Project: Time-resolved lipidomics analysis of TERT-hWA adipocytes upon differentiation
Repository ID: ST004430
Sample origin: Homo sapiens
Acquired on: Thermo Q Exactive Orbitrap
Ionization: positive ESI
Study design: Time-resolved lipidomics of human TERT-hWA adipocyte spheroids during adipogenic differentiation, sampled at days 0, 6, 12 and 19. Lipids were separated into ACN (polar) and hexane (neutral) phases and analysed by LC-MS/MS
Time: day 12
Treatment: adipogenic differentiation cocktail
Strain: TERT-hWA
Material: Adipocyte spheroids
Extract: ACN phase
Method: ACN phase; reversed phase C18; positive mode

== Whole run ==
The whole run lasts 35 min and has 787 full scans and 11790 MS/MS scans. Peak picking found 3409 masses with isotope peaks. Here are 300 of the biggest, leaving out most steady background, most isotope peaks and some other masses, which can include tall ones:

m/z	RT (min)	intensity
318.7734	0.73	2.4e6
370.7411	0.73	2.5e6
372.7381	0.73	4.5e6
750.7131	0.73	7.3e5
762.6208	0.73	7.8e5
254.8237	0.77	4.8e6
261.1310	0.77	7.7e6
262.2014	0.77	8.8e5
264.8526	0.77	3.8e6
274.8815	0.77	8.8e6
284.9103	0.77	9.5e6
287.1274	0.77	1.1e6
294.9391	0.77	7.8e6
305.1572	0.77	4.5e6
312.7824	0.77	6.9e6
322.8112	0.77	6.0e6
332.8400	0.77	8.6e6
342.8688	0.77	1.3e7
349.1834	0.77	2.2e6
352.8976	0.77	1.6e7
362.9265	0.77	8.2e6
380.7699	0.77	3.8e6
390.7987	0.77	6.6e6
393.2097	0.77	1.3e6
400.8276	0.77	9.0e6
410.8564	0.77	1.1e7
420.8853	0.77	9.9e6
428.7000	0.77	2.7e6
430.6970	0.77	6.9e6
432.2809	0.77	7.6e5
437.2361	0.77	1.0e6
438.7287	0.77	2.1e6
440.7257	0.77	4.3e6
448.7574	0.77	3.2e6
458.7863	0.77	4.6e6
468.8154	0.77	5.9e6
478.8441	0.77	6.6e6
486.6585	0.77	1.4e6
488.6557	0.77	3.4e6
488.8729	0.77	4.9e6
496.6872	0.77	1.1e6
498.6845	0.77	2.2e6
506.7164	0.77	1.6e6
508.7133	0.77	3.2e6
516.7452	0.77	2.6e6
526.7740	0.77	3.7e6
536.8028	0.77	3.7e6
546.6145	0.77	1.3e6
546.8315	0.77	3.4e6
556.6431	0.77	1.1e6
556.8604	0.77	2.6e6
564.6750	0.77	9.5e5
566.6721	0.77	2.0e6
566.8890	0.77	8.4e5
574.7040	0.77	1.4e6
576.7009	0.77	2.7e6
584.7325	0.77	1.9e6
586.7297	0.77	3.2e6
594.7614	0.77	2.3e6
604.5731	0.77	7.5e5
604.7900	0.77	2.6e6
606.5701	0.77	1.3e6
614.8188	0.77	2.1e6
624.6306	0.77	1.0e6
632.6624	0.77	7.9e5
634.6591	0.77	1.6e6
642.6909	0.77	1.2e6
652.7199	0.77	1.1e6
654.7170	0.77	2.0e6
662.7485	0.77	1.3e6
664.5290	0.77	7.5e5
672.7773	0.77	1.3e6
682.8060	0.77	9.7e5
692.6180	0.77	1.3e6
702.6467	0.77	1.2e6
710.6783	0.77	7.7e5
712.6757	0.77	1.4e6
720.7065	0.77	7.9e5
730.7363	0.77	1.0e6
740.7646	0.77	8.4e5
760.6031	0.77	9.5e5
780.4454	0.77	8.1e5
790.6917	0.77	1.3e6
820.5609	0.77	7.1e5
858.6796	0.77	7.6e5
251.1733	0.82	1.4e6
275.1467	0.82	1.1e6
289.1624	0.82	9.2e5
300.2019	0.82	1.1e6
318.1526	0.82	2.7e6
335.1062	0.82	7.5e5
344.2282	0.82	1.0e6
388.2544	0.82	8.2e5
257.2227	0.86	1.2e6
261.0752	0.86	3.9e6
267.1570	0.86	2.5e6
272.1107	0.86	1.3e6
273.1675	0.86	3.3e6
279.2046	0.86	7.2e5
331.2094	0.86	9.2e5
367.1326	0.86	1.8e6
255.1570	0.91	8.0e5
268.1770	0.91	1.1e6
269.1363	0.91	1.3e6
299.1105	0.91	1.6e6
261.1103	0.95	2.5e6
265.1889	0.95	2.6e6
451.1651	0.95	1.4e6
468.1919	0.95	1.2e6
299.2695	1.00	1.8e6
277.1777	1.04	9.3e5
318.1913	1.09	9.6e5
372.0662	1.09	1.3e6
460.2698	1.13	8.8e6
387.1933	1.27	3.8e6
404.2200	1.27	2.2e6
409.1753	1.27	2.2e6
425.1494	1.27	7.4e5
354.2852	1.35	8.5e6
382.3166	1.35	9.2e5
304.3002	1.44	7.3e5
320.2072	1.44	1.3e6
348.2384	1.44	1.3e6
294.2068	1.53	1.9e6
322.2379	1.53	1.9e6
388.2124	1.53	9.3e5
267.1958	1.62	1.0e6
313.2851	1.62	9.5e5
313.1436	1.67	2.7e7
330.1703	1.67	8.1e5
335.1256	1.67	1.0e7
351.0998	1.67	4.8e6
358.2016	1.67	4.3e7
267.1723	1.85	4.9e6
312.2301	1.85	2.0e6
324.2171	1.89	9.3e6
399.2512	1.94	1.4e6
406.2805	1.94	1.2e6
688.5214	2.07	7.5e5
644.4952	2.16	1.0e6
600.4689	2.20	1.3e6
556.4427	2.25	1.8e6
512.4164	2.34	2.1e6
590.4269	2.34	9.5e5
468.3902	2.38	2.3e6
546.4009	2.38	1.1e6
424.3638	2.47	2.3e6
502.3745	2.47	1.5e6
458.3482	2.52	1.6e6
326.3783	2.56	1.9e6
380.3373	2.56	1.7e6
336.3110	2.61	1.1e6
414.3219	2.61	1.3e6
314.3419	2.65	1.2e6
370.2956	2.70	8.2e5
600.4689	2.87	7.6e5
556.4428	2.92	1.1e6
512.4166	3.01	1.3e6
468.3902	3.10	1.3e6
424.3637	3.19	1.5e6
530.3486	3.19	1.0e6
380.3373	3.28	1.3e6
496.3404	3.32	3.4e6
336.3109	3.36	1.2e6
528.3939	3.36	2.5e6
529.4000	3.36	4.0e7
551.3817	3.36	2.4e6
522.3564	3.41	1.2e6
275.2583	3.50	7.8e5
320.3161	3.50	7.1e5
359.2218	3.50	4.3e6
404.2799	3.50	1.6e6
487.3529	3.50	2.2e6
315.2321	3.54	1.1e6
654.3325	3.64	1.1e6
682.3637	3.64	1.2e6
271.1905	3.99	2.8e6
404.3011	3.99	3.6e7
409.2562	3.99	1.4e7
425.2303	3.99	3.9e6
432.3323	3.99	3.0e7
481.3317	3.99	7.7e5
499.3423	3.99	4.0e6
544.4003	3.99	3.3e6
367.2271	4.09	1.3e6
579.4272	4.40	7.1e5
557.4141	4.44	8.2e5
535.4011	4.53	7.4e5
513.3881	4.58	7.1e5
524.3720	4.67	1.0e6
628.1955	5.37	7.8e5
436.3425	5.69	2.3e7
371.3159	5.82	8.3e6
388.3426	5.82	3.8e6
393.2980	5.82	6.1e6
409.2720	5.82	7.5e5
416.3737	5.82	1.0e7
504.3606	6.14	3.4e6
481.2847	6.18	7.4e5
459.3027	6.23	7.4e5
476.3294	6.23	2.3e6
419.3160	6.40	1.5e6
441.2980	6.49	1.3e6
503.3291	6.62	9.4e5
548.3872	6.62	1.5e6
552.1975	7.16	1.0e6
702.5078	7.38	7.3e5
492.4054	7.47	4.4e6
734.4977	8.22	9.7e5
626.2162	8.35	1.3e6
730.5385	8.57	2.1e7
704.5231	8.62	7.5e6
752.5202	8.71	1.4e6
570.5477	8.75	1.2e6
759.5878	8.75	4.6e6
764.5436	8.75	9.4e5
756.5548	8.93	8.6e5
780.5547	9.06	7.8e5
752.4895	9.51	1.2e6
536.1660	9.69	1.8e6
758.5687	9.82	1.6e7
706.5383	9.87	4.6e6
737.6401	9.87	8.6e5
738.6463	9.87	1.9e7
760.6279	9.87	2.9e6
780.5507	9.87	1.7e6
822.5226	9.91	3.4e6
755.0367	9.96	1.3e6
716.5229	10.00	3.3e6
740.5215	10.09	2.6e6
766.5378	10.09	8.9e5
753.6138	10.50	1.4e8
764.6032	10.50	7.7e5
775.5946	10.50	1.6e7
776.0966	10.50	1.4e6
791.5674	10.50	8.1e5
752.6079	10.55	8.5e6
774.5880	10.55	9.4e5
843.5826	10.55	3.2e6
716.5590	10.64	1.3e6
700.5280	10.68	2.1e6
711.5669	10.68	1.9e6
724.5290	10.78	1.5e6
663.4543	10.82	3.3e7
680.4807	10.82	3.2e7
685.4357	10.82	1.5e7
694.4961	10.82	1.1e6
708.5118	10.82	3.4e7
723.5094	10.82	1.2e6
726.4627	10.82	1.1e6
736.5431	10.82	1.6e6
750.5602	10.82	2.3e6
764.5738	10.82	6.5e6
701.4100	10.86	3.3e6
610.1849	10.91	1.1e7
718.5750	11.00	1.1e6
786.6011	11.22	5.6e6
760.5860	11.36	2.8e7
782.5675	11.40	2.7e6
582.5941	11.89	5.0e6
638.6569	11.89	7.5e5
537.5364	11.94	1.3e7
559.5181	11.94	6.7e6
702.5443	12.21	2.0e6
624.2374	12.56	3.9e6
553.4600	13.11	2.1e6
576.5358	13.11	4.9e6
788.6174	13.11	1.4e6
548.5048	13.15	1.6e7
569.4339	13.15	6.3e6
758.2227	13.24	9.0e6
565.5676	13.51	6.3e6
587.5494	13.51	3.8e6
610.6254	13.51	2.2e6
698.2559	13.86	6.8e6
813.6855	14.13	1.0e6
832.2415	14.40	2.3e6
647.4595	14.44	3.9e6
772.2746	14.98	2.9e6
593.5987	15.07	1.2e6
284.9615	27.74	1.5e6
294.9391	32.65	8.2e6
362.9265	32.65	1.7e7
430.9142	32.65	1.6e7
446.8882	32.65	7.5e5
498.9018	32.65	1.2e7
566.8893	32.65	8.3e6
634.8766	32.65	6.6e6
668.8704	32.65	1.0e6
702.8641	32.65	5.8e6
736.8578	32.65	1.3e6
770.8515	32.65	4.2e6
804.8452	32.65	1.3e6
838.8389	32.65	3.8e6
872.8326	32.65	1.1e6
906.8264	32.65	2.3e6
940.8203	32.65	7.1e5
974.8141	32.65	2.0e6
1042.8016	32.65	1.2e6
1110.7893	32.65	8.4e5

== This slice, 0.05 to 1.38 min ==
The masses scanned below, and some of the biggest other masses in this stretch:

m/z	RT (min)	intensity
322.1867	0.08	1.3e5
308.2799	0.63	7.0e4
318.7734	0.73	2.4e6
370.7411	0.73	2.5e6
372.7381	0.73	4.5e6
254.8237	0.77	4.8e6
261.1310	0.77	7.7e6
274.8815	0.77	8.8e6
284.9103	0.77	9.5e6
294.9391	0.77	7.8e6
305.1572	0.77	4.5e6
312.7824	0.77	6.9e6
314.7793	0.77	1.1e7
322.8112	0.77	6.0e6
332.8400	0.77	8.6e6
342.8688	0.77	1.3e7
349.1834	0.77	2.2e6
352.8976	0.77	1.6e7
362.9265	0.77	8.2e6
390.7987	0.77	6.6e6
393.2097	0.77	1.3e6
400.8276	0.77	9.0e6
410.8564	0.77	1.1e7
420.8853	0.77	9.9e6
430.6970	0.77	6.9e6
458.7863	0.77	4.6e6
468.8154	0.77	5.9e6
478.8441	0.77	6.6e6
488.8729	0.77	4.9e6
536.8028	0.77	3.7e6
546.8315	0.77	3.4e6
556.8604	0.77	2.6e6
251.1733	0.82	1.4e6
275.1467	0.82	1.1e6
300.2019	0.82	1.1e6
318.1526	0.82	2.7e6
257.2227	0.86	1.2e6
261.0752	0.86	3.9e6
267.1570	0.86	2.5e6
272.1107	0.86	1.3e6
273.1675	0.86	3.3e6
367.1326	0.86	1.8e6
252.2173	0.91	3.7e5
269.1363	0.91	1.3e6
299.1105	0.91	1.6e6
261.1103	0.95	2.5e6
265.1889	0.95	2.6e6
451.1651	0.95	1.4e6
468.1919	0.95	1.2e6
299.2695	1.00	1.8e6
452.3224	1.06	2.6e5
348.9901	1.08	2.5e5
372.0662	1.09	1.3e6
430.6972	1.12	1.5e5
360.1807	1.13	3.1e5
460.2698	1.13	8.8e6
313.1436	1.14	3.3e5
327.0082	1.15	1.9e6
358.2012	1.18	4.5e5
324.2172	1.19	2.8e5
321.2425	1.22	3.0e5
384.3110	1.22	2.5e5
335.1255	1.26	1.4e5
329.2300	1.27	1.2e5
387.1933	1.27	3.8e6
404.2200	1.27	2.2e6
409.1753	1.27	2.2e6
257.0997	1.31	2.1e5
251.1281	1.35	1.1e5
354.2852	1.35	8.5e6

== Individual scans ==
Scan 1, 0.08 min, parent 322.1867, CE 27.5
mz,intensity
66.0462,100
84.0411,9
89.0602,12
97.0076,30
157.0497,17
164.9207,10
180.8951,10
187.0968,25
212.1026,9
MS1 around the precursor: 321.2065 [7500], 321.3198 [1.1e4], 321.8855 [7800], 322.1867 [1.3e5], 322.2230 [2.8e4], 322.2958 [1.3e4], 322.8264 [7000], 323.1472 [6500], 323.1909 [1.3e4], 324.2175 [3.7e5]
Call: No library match. Ranked ion formulas (unconfirmed): C14H28NO7+, score 0.58. Under C14H28NO7+: fragment formulas: 187.0968 C9H15O4+, 157.0497 C7H9O4+, 89.0602 C4H9O2+.

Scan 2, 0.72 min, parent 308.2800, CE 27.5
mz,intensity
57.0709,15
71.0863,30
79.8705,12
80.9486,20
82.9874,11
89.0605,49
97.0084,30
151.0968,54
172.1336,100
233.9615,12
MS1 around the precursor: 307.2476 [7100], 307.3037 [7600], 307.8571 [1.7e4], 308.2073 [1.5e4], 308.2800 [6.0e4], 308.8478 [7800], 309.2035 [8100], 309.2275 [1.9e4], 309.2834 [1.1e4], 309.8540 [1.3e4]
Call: Ion C16H38NO4+, likely [M+NH4]+ of C16H34O4; structure open. Much of the strong signal is not assigned to this ion.

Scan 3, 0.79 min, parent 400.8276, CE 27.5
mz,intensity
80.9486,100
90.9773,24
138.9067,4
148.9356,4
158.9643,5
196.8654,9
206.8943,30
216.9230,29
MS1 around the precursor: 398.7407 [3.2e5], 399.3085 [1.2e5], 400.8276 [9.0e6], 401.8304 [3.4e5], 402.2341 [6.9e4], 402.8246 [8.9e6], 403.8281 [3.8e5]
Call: Reads as inorganic or metal-containing ion. Estimated probability 0.80.

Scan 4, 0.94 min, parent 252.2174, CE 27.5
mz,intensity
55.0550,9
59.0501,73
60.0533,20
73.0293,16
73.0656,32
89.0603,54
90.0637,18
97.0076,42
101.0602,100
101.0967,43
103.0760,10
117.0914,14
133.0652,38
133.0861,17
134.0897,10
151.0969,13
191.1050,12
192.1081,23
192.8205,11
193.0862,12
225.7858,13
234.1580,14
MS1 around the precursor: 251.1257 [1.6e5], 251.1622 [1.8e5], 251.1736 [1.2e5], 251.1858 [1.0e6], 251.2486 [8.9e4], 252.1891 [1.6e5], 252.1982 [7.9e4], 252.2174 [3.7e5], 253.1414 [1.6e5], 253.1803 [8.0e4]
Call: Ion C12H30NO4+, likely [M+NH4]+ of C12H26O4; structure open. A better scan would help confirm this. Estimated probability 0.72. The spectrum may be mixed.
Peaks: m/z 55.0550 C4H7+; m/z 59.0501 C3H7O+; m/z 73.0293 C3H5O2+; m/z 73.0656 C4H9O+; m/z 89.0603 C4H9O2+; m/z 101.0602 C5H9O2+; m/z 101.0967 C6H13O+; m/z 103.0760 C5H11O2+; m/z 117.0914 C6H13O2+; m/z 133.0861 C6H13O3+; m/z 151.0969 C6H15O4+

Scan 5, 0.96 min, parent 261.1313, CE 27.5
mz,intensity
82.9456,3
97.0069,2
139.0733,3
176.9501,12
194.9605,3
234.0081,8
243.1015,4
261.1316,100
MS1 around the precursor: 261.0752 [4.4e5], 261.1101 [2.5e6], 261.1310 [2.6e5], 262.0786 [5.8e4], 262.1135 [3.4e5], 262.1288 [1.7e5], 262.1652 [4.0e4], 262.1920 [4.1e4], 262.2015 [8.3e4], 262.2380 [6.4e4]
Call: Ion formula probably C10H22NaO6+. A better scan would help confirm this. The spectrum may be mixed.

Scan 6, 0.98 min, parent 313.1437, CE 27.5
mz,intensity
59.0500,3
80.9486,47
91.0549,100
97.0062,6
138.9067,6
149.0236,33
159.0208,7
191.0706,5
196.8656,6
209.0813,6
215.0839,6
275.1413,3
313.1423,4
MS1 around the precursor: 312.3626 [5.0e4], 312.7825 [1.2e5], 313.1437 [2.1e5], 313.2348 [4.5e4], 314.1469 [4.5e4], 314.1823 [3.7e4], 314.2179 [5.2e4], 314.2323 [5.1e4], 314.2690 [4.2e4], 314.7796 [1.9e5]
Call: Likely Benzyl butyl phthalate, CCCCOC(=O)c1ccccc1C(=O)OCc1ccccc1 or a close isomer (C19H20O4, [M+H]+). Estimated probability 0.80. The spectrum may be mixed.
Peaks: m/z 91.0549 C7H7+; m/z 149.0236 C8H5O3+; m/z 191.0706 C11H11O3+; m/z 209.0813 C11H13O4+; m/z 313.1423 C19H21O4+ (precursor)

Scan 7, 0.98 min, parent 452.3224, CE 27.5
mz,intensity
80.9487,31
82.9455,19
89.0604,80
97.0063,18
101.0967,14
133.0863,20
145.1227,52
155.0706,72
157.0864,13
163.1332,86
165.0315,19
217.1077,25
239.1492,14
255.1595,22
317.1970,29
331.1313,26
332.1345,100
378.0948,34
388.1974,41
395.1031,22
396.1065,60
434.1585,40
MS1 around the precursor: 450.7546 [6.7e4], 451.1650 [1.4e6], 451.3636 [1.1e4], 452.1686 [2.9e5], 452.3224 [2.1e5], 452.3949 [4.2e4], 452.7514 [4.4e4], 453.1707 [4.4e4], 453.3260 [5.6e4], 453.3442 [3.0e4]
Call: Ion formula probably C22H46NO8+. Much of the strong signal is not assigned to this ion. The spectrum may be mixed.

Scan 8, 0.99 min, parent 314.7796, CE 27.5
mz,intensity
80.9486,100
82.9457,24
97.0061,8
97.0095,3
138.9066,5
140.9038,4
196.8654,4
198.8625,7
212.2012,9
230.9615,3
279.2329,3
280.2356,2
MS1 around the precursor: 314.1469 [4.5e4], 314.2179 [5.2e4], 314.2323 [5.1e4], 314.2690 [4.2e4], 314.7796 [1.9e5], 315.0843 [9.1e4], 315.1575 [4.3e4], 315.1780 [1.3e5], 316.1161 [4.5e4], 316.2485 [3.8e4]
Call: Reads as inorganic or metal-containing ion. Estimated probability 0.80. The spectrum may be mixed.

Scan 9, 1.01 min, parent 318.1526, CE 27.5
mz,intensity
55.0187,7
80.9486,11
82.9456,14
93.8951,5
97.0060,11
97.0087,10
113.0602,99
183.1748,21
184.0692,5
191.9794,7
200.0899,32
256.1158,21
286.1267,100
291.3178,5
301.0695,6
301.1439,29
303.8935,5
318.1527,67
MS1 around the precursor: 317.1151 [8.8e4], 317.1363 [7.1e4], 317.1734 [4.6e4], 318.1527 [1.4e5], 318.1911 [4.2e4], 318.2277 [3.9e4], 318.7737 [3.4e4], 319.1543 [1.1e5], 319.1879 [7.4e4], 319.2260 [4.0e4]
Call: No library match. No formula scored well. Precursor loses CH4O to 286.1267. Low-mass fragments fit 113.0602 C6H9O2+. The spectrum may be mixed.

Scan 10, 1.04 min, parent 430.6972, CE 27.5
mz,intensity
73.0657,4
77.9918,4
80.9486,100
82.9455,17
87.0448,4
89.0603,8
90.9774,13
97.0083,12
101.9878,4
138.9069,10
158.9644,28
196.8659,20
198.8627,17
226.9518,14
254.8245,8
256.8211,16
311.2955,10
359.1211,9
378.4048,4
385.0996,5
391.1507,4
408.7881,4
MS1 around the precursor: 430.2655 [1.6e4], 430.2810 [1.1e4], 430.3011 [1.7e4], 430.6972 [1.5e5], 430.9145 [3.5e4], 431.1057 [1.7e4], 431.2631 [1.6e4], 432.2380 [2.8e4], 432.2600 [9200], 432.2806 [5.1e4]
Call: Reads as inorganic or metal-containing ion. Estimated probability 0.80.

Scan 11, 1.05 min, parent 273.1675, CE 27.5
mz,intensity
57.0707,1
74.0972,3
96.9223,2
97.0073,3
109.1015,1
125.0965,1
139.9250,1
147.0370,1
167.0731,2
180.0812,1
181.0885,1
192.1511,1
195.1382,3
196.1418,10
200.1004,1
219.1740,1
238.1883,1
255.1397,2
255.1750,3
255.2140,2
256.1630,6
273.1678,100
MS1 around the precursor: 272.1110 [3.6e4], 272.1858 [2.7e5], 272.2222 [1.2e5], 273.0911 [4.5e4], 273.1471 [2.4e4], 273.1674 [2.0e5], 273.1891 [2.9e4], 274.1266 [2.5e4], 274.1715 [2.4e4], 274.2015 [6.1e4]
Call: Ion formula C12H26NaO5+; adduct and structure open. This ion alone may not settle the call. The spectrum may be mixed.

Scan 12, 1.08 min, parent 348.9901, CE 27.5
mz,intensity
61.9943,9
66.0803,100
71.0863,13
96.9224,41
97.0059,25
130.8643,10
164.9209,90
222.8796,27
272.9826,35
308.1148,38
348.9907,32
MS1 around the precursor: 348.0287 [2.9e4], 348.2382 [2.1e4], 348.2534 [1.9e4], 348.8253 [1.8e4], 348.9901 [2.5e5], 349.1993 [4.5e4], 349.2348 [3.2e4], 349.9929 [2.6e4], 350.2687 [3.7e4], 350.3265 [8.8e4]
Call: Reads as inorganic or metal-containing ion. A better scan would help confirm this. Estimated probability 0.78.

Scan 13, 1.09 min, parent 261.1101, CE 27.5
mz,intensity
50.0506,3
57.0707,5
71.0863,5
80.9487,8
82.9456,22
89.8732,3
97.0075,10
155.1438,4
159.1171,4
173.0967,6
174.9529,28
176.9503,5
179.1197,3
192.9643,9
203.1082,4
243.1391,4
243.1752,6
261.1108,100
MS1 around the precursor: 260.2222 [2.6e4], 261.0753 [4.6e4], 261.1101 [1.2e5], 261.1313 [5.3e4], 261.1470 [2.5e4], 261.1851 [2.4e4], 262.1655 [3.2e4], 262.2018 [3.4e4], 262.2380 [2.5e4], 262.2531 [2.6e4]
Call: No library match. No formula scored well. Low-mass fragments fit 159.1171 C12H15+. The spectrum may be mixed.

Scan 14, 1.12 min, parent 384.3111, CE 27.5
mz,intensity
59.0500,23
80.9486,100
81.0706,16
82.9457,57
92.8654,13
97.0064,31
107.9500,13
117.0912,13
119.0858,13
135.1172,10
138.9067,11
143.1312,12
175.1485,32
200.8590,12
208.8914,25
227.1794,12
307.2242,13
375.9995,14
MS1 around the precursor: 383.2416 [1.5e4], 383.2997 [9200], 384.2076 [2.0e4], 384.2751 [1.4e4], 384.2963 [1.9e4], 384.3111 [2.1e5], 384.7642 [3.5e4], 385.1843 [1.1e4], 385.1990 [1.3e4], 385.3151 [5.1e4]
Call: Ion formula probably C22H42NO4+. The call may need more than this one scan. Much of the strong signal is not assigned to this ion.

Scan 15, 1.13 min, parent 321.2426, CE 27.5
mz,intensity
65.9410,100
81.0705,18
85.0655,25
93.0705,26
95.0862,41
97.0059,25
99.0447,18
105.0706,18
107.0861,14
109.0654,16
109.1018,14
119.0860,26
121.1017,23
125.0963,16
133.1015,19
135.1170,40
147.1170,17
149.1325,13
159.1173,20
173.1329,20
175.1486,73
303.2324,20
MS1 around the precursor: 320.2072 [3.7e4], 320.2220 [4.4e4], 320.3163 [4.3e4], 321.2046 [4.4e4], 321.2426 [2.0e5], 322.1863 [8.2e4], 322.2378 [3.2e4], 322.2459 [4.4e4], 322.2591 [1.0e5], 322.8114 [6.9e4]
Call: Ion C20H33O3+, likely [M+H]+ of C20H32O3; structure open. Estimated probability 0.72.
Peaks: m/z 81.0705 C6H9+; m/z 85.0655 C5H9O+; m/z 93.0705 C7H9+; m/z 95.0862 C7H11+; m/z 99.0447 C5H7O2+; m/z 105.0706 C8H9+; m/z 107.0861 C8H11+; m/z 109.0654 C7H9O+; m/z 109.1018 C8H13+; m/z 119.0860 C9H11+; m/z 121.1017 C9H13+; m/z 125.0963 C8H13O+; m/z 133.1015 C10H13+; m/z 135.1170 C10H15+; m/z 147.1170 C11H15+; m/z 149.1325 C11H17+; m/z 159.1173 C12H15+; m/z 173.1329 C13H17+; m/z 175.1486 C13H19+; m/z 303.2324 C20H31O2+ loss of H2O

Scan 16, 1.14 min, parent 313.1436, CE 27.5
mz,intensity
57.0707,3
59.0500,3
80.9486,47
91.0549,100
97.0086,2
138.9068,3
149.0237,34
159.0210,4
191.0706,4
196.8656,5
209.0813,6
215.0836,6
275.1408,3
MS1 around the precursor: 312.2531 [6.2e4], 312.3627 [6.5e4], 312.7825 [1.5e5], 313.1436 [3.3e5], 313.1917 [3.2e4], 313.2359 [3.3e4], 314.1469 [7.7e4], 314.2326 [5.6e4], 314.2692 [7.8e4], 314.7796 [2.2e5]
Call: Likely Benzyl butyl phthalate, CCCCOC(=O)c1ccccc1C(=O)OCc1ccccc1 or a close isomer (C19H20O4, [M+H]+). Estimated probability 0.80.
Peaks: m/z 91.0549 C7H7+; m/z 149.0237 C8H5O3+; m/z 191.0706 C11H11O3+; m/z 209.0813 C11H13O4+

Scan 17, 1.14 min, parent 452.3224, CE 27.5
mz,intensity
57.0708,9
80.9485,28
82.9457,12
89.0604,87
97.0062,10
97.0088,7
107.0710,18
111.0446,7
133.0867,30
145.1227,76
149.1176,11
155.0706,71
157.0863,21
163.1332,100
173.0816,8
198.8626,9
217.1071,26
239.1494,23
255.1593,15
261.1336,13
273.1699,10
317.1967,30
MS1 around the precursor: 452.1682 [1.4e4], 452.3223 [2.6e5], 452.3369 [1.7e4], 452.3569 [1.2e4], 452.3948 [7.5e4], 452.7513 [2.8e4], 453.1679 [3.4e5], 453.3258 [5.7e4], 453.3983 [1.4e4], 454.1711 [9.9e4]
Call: [M+NH4]+ of C22H42O8, probably Bis[2-(2-butoxyethoxy)ethyl] hexandioate, CCCCOCCOCCOC(=O)CCCCC(=O)OCCOCCOCCCC. Estimated probability 0.71.
Peaks: m/z 57.0708 C4H9+; m/z 89.0604 C4H9O2+; m/z 107.0710 C4H11O3+; m/z 111.0446 C6H7O2+; m/z 133.0867 C6H13O3+; m/z 145.1227 C8H17O2+; m/z 149.1176 C7H17O3+; m/z 155.0706 C8H11O3+; m/z 157.0863 C8H13O3+; m/z 163.1332 C8H19O3+; m/z 173.0816 C8H13O4+; m/z 217.1071 C10H17O5+; m/z 239.1494 C10H23O6+
Chance of each structure for C22H42O8 [M+NH4]+: Bis[2-(2-butoxyethoxy)ethyl] hexandioate, CCCCOCCOCCOC(=O)CCCCC(=O)OCCOCCOCCCC: 0.71; other: 0.29

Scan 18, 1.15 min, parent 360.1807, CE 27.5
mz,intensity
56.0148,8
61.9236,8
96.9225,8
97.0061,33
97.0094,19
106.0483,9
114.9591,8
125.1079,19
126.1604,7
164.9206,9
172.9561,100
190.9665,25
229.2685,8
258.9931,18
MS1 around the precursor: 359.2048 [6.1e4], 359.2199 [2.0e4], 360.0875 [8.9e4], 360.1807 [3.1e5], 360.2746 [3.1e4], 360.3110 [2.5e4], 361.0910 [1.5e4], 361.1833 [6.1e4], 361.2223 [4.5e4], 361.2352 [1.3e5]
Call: Ion formula probably C20H26NO5+. This ion alone may not settle the call. Much of the strong signal is not assigned to this ion.

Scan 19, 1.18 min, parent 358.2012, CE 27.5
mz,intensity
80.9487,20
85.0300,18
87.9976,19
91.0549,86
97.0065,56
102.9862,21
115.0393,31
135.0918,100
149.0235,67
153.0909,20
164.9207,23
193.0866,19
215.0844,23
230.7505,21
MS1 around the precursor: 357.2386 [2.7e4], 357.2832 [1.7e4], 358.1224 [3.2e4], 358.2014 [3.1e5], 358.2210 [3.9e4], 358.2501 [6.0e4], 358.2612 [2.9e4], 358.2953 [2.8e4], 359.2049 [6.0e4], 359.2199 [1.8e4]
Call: Ion formula probably C21H28NO4+. A better scan would help confirm this.

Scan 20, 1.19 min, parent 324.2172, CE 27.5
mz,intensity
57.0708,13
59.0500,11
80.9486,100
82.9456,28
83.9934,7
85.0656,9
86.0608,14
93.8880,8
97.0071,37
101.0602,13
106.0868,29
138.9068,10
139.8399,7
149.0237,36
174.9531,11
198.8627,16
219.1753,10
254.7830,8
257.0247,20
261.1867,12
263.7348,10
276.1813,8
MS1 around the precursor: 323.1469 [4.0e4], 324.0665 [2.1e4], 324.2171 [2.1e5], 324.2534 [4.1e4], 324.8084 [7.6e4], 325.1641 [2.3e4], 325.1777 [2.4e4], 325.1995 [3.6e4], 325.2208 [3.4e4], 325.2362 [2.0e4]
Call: Ion formula probably C18H30NO4+. Much of the strong signal is not assigned to this ion.

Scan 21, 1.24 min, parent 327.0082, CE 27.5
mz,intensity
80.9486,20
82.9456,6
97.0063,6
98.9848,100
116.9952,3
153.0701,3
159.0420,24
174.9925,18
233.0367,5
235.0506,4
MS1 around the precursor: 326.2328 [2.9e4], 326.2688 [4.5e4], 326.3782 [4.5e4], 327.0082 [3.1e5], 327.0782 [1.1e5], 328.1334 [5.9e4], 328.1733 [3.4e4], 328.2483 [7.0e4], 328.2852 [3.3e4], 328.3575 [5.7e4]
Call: Ion formula probably C9H19Cl3O4P+.

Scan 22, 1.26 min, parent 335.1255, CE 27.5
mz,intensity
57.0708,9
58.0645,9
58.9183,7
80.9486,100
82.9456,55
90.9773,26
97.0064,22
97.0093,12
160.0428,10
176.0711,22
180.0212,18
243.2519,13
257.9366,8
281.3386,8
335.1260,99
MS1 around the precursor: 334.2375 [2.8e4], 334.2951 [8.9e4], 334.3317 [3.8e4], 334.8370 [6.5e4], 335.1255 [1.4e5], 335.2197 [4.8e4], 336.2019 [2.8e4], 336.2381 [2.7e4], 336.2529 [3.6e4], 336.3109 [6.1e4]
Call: Ion formula C19H20NaO4+; adduct and structure open. This ion alone may not settle the call. The spectrum may be mixed.

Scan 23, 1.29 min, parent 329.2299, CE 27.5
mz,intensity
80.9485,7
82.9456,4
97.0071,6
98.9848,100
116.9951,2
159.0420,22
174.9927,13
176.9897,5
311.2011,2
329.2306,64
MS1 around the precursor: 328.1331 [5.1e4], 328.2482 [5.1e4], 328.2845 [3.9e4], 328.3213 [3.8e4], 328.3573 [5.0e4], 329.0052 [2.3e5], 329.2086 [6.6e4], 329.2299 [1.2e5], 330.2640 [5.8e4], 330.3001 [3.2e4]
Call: Ion formula C16H34NaO5+; adduct and structure open. This ion alone may not settle the call. The spectrum may be mixed.

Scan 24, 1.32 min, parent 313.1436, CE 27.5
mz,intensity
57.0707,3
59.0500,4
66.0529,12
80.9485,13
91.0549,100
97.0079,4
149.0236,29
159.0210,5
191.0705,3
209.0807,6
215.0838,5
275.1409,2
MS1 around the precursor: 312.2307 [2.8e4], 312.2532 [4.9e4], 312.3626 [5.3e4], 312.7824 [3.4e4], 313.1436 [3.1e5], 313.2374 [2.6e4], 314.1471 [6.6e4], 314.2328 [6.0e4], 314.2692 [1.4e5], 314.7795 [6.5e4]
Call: Likely Benzyl butyl phthalate, CCCCOC(=O)c1ccccc1C(=O)OCc1ccccc1 or a close isomer (C19H20O4, [M+H]+). Estimated probability 0.81.
Peaks: m/z 91.0549 C7H7+; m/z 149.0236 C8H5O3+; m/z 209.0807 C11H13O4+

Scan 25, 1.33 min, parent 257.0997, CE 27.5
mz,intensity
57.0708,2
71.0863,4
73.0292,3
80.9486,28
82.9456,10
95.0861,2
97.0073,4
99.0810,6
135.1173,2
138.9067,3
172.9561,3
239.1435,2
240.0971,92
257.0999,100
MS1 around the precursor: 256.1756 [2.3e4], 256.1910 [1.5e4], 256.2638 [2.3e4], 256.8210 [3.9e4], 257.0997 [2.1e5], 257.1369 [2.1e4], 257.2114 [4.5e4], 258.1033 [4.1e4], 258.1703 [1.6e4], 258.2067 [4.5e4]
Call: Ion formula probably C10H18NaO6+. The call may need more than this one scan. Estimated probability 0.80.
Peaks: m/z 71.0863 C5H11+; m/z 99.0810 C6H11O+; m/z 257.0999 C10H18NaO6+ (precursor)

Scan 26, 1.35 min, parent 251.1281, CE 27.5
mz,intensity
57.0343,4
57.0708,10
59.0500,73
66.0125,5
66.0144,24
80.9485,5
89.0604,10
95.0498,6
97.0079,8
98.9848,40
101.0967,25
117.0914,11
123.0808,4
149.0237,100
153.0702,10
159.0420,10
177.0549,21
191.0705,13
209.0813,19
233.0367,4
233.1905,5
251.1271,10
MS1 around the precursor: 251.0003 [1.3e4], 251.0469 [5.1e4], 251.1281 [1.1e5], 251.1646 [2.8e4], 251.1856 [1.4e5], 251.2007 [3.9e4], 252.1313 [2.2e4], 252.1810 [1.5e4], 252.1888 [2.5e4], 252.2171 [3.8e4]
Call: Ion C14H19O4+, likely [M+H]+ of C14H18O4; structure open. Estimated probability 0.90. The spectrum may be mixed.
Peaks: m/z 57.0343 C3H5O+; m/z 57.0708 C4H9+; m/z 59.0500 C3H7O+; m/z 95.0498 C6H7O+; m/z 101.0967 C6H13O+; m/z 117.0914 C6H13O2+; m/z 123.0808 C8H11O+; m/z 149.0237 C8H5O3+; m/z 153.0702 C12H9+; m/z 177.0549 C10H9O3+ loss of C4H10O; m/z 191.0705 C11H11O3+ loss of C3H8O; m/z 209.0813 C11H13O4+ loss of C3H6; m/z 251.1271 C14H19O4+ (precursor)
Chance of each structure for C14H18O4 [M+H]+: 2-O-butyl 1-O-ethyl benzene-1,2-dicarboxylate, CCCCOC(=O)c1ccccc1C(=O)OCC: 0.10; other: 0.90

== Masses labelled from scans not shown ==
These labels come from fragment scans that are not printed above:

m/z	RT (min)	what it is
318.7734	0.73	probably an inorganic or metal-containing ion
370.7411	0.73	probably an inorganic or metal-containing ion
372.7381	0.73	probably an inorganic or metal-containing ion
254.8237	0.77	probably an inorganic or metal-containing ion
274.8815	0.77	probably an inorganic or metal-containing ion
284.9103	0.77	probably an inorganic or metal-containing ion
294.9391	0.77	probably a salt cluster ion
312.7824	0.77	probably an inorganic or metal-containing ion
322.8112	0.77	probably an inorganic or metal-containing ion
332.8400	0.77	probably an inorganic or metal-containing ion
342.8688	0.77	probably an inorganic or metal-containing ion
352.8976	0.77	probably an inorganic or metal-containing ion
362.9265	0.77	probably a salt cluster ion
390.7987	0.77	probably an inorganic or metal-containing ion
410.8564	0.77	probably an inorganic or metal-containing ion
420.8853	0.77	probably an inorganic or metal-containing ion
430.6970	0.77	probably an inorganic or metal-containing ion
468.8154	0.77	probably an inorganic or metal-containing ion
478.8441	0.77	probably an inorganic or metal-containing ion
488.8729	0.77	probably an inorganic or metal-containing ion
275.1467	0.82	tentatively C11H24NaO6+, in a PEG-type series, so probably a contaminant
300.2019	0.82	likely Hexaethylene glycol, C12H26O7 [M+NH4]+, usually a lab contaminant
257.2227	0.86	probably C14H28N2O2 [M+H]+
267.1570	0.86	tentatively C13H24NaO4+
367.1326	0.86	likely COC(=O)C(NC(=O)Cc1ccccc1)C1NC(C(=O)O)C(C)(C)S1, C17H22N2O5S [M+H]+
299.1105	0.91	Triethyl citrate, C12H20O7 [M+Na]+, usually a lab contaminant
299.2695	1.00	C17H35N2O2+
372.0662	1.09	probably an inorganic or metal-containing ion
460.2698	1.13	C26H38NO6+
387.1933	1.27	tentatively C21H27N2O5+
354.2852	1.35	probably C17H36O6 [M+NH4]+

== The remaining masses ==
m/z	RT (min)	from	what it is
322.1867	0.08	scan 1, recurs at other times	no label (perhaps background, or a peak's tail)
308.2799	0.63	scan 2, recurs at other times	probably C16H34O4 [M+NH4]+ (the spectrum may be mixed) (perhaps background, or a peak's tail)
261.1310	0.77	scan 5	tentatively C10H22NaO6+ (the spectrum may be mixed), in a PEG-type series, so probably a contaminant
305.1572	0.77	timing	probably [M+Na]+ of the molecule that gives 300.2019 (likely Hexaethylene glycol), usually a lab contaminant
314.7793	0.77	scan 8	probably an inorganic or metal-containing ion
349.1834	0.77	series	likely an ethoxylated polymer, one of a series 44.026 Da apart in neutral mass
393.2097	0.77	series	likely an ethoxylated polymer, one of a series 44.026 Da apart in neutral mass
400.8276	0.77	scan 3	probably an inorganic or metal-containing ion
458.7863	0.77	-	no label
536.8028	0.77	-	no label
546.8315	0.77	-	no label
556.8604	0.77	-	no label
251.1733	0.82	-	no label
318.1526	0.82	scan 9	no label
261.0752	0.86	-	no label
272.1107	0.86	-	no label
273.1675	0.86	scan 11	probably C12H26NaO5+ (the spectrum may be mixed)
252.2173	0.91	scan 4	probably C12H26O4 [M+NH4]+ (the spectrum may be mixed)
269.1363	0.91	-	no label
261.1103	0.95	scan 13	no label
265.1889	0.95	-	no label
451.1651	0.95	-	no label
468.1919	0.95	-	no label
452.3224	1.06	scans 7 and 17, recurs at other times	likely Bis[2-(2-butoxyethoxy)ethyl] hexandioate, C22H42O8 [M+NH4]+, usually a lab contaminant (perhaps background, or a peak's tail)
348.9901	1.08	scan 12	probably an inorganic or metal-containing ion
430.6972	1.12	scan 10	probably an inorganic or metal-containing ion
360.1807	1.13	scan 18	tentatively C20H26NO5+ (the spectrum may be mixed)
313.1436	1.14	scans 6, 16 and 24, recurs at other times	likely Benzyl butyl phthalate or an isomer, C19H20O4 [M+H]+ (the spectrum may be mixed), usually a lab contaminant (perhaps background, or a peak's tail)
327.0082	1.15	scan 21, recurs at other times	tentatively C9H19Cl3O4P+ (perhaps background, or a peak's tail)
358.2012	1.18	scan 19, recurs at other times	tentatively C21H28NO4+ (perhaps background, or a peak's tail)
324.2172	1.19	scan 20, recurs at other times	tentatively C18H30NO4+ (the spectrum may be mixed) (perhaps background, or a peak's tail)
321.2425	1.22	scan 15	probably C20H32O3 [M+H]+
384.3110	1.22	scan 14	tentatively C22H42NO4+ (the spectrum may be mixed)
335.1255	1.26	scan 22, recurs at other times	probably C19H20NaO4+ (the spectrum may be mixed) (perhaps background, or a peak's tail)
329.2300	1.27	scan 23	probably C16H34NaO5+ (the spectrum may be mixed)
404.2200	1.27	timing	probably [M+NH4]+ of the molecule that gives 387.1933 (tentatively C21H26N2O5)
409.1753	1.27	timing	probably [M+Na]+ of the molecule that gives 387.1933 (tentatively C21H26N2O5)
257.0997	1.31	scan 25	tentatively C10H18NaO6+
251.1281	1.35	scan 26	probably C14H18O4 [M+H]+ (the spectrum may be mixed)

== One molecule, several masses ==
- At 0.82 min, 2 masses probably come from one molecule, likely Hexaethylene glycol (C12H26O7), usually a lab contaminant: 300.2019 [M+NH4]+ and 305.1572 [M+Na]+.
- At 1.27 min, 3 masses probably come from one molecule, C21H26N2O5: 387.1933 [M+H]+, 409.1753 [M+Na]+ and 404.2200 [M+NH4]+.